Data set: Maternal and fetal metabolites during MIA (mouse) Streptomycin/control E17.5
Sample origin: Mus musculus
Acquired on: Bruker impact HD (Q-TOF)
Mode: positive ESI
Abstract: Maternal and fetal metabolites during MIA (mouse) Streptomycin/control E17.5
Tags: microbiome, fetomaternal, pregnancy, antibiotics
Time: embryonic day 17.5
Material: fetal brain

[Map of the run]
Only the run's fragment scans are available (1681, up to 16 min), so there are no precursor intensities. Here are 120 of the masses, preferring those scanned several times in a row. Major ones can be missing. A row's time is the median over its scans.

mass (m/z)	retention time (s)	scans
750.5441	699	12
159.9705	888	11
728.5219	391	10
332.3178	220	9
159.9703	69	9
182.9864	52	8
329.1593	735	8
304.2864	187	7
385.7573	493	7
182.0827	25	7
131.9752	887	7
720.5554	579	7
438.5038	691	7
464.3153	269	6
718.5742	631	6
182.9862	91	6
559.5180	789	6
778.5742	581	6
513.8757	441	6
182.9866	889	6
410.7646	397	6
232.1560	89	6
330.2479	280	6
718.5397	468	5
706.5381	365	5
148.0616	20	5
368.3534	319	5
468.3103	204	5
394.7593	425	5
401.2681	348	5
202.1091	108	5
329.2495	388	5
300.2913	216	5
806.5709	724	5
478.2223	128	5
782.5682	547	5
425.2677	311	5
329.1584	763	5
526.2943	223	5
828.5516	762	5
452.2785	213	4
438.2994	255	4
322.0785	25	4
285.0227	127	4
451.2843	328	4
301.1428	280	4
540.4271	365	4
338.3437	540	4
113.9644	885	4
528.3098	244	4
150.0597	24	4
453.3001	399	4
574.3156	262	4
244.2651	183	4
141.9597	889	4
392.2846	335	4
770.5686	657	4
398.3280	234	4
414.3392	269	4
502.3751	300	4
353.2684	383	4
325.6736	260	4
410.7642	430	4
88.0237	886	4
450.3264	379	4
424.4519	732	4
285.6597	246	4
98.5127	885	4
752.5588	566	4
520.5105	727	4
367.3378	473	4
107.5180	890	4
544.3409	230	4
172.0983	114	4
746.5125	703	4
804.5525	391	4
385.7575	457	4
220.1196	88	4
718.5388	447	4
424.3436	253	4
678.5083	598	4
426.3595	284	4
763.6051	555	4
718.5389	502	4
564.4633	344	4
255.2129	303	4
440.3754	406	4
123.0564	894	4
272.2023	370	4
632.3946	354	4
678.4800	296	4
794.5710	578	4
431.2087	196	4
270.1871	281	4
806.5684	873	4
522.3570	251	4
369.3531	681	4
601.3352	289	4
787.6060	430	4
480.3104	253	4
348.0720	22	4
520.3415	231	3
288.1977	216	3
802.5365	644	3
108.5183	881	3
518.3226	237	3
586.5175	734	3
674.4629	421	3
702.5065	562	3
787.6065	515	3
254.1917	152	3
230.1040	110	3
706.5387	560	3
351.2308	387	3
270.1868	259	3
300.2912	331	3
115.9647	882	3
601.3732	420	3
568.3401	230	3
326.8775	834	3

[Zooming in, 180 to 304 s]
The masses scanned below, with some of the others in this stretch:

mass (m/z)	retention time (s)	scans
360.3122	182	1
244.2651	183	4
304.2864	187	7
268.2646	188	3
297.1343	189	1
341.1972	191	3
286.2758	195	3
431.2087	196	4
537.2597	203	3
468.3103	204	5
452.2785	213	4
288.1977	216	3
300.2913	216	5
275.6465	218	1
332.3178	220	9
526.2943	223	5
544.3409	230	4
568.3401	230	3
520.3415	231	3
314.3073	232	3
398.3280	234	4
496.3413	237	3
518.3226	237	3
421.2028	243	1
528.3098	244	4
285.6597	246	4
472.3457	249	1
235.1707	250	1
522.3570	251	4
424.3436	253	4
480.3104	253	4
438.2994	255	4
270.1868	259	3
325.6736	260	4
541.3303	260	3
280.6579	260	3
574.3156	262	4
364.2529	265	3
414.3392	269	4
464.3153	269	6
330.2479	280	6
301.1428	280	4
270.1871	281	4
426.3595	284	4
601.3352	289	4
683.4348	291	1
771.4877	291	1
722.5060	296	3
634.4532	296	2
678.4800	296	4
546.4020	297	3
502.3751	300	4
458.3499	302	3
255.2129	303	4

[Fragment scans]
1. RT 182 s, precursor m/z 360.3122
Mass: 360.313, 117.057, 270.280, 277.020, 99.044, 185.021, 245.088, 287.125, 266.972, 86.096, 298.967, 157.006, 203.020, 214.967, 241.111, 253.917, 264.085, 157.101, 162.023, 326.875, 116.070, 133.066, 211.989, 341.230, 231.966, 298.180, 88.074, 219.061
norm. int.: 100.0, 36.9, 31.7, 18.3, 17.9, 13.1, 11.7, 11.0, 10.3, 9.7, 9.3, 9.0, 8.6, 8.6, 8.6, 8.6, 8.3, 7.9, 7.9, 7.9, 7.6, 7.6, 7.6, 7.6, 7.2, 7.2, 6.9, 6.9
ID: Low-mass fragments fit 116.070 C5H10NO2+, 86.096 C5H12N+. Often a marker: 86.096 (leucine or isoleucine immonium); isomers are possible.

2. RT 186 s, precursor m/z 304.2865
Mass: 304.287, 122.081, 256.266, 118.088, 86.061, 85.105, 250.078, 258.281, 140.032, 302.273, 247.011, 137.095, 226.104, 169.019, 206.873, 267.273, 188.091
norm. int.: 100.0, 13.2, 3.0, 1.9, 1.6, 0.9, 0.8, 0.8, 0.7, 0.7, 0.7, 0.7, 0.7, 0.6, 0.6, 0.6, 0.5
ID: The ion is C17H38NO3+. Confidence 0.91.
Chance of each structure for C17H37NO3 [M+H]+: N,N-bis(2-hydroxyethyl)tridecan-1-amine oxide, CCCCCCCCCCCCC[N+]([O-])(CCO)CCO (0.38) | other (0.62)

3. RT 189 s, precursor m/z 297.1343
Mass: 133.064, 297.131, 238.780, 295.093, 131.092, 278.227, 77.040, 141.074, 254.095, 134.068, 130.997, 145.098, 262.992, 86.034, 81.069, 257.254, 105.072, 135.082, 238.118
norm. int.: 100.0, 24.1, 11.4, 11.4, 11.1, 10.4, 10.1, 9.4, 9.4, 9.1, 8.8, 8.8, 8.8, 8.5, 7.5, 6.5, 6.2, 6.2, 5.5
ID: Tentative formulas, best first: C16H17N4O2+, score 0.22.

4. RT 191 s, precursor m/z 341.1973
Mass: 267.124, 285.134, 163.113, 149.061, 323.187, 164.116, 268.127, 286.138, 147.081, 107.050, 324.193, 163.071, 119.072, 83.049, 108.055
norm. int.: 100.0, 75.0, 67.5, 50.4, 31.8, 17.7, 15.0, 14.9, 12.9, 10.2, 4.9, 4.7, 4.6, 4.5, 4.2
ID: Likely formula C18H28O6 ([M+H]+, ion C18H29O6+). Confidence 0.98.
Chance of each structure for C18H28O6 [M+H]+: CC(C)(C)c1cc(CCC(=O)OCC(CO)(CO)CO)ccc1O (in silico) (0.21) | other (0.79)

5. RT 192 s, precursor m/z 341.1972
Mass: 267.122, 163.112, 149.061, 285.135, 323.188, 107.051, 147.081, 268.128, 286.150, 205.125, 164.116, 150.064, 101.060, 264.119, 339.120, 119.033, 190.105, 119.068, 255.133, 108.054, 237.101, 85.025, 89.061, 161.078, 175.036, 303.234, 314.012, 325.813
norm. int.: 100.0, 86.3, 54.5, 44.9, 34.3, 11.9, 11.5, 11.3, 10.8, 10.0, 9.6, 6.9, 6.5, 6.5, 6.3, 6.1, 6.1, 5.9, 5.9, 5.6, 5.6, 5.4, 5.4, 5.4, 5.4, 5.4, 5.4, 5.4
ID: Likely formula C18H28O6 ([M+H]+, ion C18H29O6+). Confidence 0.96.
Chance of each structure for C18H28O6 [M+H]+: CC(C)(C)c1cc(CCC(=O)OCC(CO)(CO)CO)ccc1O (in silico) (0.21) | other (0.79)

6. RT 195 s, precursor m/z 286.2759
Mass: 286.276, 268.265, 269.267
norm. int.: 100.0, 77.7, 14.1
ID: Likely formula C17H35NO2 ([M+H]+, ion C17H36NO2+). Confidence 0.91.

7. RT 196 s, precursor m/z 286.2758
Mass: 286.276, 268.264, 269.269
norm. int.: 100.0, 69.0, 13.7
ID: Likely formula C17H35NO2 ([M+H]+, ion C17H36NO2+). Confidence 0.91.

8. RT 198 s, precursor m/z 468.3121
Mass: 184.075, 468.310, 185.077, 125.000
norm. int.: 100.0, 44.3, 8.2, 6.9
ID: The ion is C22H47NO7P+. Confidence 1.00. Likely class: Glycerophospholipids.

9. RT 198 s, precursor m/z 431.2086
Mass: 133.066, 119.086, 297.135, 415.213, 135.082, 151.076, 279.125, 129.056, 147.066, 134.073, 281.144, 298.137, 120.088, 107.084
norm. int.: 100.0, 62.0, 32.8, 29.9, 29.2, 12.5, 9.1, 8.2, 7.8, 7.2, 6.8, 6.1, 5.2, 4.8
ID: Likely formula C24H30O7 ([M+H]+, ion C24H31O7+). Confidence 0.92.

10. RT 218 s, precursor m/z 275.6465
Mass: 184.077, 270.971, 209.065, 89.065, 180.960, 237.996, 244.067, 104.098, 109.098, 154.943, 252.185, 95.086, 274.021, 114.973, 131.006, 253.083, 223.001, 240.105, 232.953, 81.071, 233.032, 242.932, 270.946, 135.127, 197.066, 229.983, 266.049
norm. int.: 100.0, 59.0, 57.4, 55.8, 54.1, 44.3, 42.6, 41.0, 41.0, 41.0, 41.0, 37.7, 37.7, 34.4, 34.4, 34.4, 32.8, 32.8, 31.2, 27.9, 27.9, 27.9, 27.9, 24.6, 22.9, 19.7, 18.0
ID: Unknown.

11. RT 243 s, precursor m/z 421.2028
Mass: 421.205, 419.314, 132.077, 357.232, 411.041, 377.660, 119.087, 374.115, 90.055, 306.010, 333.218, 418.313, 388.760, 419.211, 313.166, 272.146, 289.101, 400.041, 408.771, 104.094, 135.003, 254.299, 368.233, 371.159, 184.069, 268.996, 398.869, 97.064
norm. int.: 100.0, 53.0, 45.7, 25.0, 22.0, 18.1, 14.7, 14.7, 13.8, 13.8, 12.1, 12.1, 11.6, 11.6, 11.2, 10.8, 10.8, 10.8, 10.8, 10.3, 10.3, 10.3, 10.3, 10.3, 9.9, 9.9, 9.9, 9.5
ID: Low-mass fragments fit 90.055 C3H8NO2+.

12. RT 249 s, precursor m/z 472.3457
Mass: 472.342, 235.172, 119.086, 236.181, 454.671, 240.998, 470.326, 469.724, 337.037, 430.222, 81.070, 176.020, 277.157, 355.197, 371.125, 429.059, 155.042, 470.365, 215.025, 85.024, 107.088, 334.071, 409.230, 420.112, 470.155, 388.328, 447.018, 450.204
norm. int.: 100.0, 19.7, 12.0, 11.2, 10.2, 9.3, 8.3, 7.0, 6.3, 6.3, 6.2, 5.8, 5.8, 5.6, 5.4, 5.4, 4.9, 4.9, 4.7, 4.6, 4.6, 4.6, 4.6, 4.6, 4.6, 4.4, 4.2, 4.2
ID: Low-mass fragments fit 119.086 C9H11+, 107.088 C8H11+, 81.070 C6H9+.

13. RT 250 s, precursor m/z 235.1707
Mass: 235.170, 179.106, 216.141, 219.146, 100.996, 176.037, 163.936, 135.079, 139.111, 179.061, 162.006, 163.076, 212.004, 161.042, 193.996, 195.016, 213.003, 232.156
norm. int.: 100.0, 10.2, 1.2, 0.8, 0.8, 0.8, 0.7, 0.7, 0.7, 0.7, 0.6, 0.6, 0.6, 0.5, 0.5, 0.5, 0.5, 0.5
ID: Likely formula C15H22O2 ([M+H]+, ion C15H23O2+). Confidence 0.80.
Chance of each structure for C15H22O2 [M+H]+: heptyl 2-methylbenzoate, CCCCCCCOC(=O)c1ccccc1C (0.11) | other (0.89)

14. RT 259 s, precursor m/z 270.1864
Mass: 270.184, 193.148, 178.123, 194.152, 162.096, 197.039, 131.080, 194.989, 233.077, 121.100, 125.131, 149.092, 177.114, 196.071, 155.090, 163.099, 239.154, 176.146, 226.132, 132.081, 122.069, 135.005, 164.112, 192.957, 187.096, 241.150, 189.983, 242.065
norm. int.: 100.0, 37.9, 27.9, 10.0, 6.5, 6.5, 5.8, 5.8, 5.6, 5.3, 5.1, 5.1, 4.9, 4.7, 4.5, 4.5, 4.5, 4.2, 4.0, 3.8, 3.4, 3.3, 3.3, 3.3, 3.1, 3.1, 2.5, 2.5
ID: Likely formula C18H23NO ([M+H]+, ion C18H24NO+). Confidence 0.81.

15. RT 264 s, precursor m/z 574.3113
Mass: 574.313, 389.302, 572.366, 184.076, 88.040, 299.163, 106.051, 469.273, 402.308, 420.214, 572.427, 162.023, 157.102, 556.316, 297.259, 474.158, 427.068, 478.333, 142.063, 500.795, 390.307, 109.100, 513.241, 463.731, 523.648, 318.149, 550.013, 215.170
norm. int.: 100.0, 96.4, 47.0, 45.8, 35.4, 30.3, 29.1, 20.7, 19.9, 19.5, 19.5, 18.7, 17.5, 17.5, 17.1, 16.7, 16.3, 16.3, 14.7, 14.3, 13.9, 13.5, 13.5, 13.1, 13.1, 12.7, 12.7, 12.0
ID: A weak lead: LPS 22:4, C28H48NO9P, [M+H]+. A better scan would help confirm this. Confidence 0.69.

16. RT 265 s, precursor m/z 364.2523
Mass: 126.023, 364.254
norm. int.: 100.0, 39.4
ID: C18H37NO4S, seen as [M+H]+. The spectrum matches Tau-C16:0, CCCCCCCCCCCCCCCC(=O)NCCS(=O)(=O)O (MSI level 2). Chain isomers are possible. (Lipids and lipid-like molecules / Fatty Acyls)

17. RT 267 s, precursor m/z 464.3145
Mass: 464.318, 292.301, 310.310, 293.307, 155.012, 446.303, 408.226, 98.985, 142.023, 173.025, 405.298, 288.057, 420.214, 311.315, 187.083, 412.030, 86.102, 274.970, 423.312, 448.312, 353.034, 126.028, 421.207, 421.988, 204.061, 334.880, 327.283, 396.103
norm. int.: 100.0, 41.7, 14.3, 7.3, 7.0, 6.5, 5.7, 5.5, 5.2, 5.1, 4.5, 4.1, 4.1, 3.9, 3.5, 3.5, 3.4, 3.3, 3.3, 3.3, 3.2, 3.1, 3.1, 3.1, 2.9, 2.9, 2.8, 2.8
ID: Assigned product ions: 446.303 C23H45NO5P+, 310.310 C20H40NO+, 292.301 C20H38N+, 98.985 H4O4P+. The ion is C23H47NO6P+. Confidence 0.98. Likely class: Glycerophospholipids.

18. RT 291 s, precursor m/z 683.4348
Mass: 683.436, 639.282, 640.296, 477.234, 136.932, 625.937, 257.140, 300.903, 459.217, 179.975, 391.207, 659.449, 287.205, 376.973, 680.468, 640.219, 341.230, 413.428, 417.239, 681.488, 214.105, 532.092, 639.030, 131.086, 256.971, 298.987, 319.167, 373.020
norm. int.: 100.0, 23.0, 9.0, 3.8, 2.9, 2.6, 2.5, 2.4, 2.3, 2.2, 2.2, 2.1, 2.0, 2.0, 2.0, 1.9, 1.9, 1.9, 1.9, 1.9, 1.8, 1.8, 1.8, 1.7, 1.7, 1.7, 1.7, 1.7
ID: Best ion formula, uncertain: C35H64NaO11+. Another ion of the same compound would help confirm this.

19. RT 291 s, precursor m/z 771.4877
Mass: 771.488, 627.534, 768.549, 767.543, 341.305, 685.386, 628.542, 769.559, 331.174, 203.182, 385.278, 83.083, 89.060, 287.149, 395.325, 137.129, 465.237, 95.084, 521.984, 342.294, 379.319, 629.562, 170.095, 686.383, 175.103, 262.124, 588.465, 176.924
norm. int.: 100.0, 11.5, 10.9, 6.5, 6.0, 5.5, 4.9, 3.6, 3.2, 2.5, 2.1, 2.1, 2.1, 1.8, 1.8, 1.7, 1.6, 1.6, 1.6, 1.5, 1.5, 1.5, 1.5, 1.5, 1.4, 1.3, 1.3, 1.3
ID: Low-mass fragments fit 89.060 C4H9O2+. Often a marker: 89.060 (polyethylene glycol unit); isomers are possible.

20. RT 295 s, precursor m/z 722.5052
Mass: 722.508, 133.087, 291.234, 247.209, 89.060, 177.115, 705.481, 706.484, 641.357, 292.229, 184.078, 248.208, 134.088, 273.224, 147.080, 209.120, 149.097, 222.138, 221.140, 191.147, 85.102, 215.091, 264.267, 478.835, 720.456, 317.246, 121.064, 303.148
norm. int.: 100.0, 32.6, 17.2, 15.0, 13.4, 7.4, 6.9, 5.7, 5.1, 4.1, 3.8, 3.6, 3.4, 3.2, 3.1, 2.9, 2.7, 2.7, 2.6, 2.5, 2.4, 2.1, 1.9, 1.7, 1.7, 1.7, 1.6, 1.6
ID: The ion is C37H72NO12+. Confidence 0.97.

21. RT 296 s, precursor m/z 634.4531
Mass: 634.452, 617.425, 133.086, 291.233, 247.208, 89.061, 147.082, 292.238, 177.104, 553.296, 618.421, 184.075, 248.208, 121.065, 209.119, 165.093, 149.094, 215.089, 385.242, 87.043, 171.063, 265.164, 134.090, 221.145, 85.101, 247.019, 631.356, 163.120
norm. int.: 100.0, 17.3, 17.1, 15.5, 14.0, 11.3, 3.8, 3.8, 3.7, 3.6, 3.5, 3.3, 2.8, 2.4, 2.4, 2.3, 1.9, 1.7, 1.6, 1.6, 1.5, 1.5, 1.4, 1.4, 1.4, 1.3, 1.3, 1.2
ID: Fragments: 617.425 C33H61O10+, 291.233 C19H31O2+, 247.208 C17H27O+, 147.082 C10H11O+, 133.086 C6H13O3+, 89.061 C4H9O2+. The ion is C33H64NO10+. Confidence 1.00.

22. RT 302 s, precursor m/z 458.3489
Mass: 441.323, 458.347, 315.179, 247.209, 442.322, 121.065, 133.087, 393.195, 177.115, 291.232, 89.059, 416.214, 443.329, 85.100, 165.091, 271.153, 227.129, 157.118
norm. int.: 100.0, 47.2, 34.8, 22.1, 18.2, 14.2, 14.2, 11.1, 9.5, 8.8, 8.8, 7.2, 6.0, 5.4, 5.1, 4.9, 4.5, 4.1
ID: Fragment formulas: 441.323 C25H45O6+, 315.179 C16H27O6+, 247.209 C17H27O+. Likely formula C25H44O6 ([M+NH4]+, ion C25H48NO6+). Confidence 0.94. Likely class: Benzene and substituted derivatives.
Chance of each structure for C25H44O6 [M+NH4]+: CCCCCCC(C)(C)c1ccc(OCCOCCOCCOCCOCCO)cc1 (0.50) | CCCCCCCCCc1ccc(OCCOCCOCCOCCOCCO)cc1 (0.06) | CCC(C)CCC(CC)c1ccc(OCCOCCOCCOCCOCCO)cc1 (0.04) | CCCCCC(C)(CC)c1ccc(OCCOCCOCCOCCOCCO)cc1 (0.04) | other (0.36)

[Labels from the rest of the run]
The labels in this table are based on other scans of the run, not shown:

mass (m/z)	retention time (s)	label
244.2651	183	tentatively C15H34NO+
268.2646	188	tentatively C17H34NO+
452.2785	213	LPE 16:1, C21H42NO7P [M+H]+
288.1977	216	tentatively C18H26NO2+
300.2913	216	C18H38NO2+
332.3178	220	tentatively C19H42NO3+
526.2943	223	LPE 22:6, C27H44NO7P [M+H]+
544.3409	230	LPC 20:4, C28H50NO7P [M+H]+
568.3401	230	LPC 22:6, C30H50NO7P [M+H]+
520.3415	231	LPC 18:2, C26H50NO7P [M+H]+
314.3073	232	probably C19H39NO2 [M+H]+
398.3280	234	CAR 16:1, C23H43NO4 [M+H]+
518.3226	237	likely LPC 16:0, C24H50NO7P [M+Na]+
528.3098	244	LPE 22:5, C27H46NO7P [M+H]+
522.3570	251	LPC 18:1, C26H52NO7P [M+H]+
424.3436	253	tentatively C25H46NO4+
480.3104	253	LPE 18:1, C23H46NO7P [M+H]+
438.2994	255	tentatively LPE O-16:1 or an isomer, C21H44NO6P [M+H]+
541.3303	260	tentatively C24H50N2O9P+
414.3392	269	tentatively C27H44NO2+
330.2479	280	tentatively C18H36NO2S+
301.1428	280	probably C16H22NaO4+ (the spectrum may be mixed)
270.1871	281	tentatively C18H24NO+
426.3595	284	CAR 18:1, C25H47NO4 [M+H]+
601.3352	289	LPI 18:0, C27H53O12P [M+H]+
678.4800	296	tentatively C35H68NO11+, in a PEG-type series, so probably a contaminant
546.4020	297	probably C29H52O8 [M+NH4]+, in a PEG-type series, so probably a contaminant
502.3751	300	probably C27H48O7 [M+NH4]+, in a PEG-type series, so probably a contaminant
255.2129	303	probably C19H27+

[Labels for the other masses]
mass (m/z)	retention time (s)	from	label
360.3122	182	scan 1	unassigned
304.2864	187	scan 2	C17H38NO3+
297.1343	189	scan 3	unassigned
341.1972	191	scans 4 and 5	probably C18H28O6 [M+H]+
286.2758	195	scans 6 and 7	probably C17H35NO2 [M+H]+
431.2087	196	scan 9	probably C24H30O7 [M+H]+
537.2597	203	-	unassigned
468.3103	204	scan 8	C22H47NO7P+
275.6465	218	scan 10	unassigned
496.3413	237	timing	probably [M+H]+ of the molecule that gives 518.3226 (likely LPC 16:0)
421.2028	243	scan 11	unassigned
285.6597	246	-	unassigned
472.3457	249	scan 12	unassigned
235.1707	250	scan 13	probably C15H22O2 [M+H]+
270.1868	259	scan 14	probably C18H23NO [M+H]+
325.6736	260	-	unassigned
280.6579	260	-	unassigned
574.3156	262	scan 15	tentatively LPS 22:4, C28H48NO9P [M+H]+
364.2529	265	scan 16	putatively Tau-C16:0 or an isomer, C18H37NO4S [M+H]+
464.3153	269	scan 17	C23H47NO6P+
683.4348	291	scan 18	tentatively C35H64NaO11+
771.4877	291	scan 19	unassigned
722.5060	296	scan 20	C37H72NO12+, in a PEG-type series, so probably a contaminant
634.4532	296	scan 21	C33H64NO10+, in a PEG-type series, so probably a contaminant
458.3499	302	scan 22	probably C25H44O6 [M+NH4]+, in a PEG-type series, so probably a contaminant

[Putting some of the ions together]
- At 237 s, 2 masses probably come from one molecule, likely LPC 16:0 (C24H50NO7P): 518.3226 [M+Na]+ and 496.3413 [M+H]+.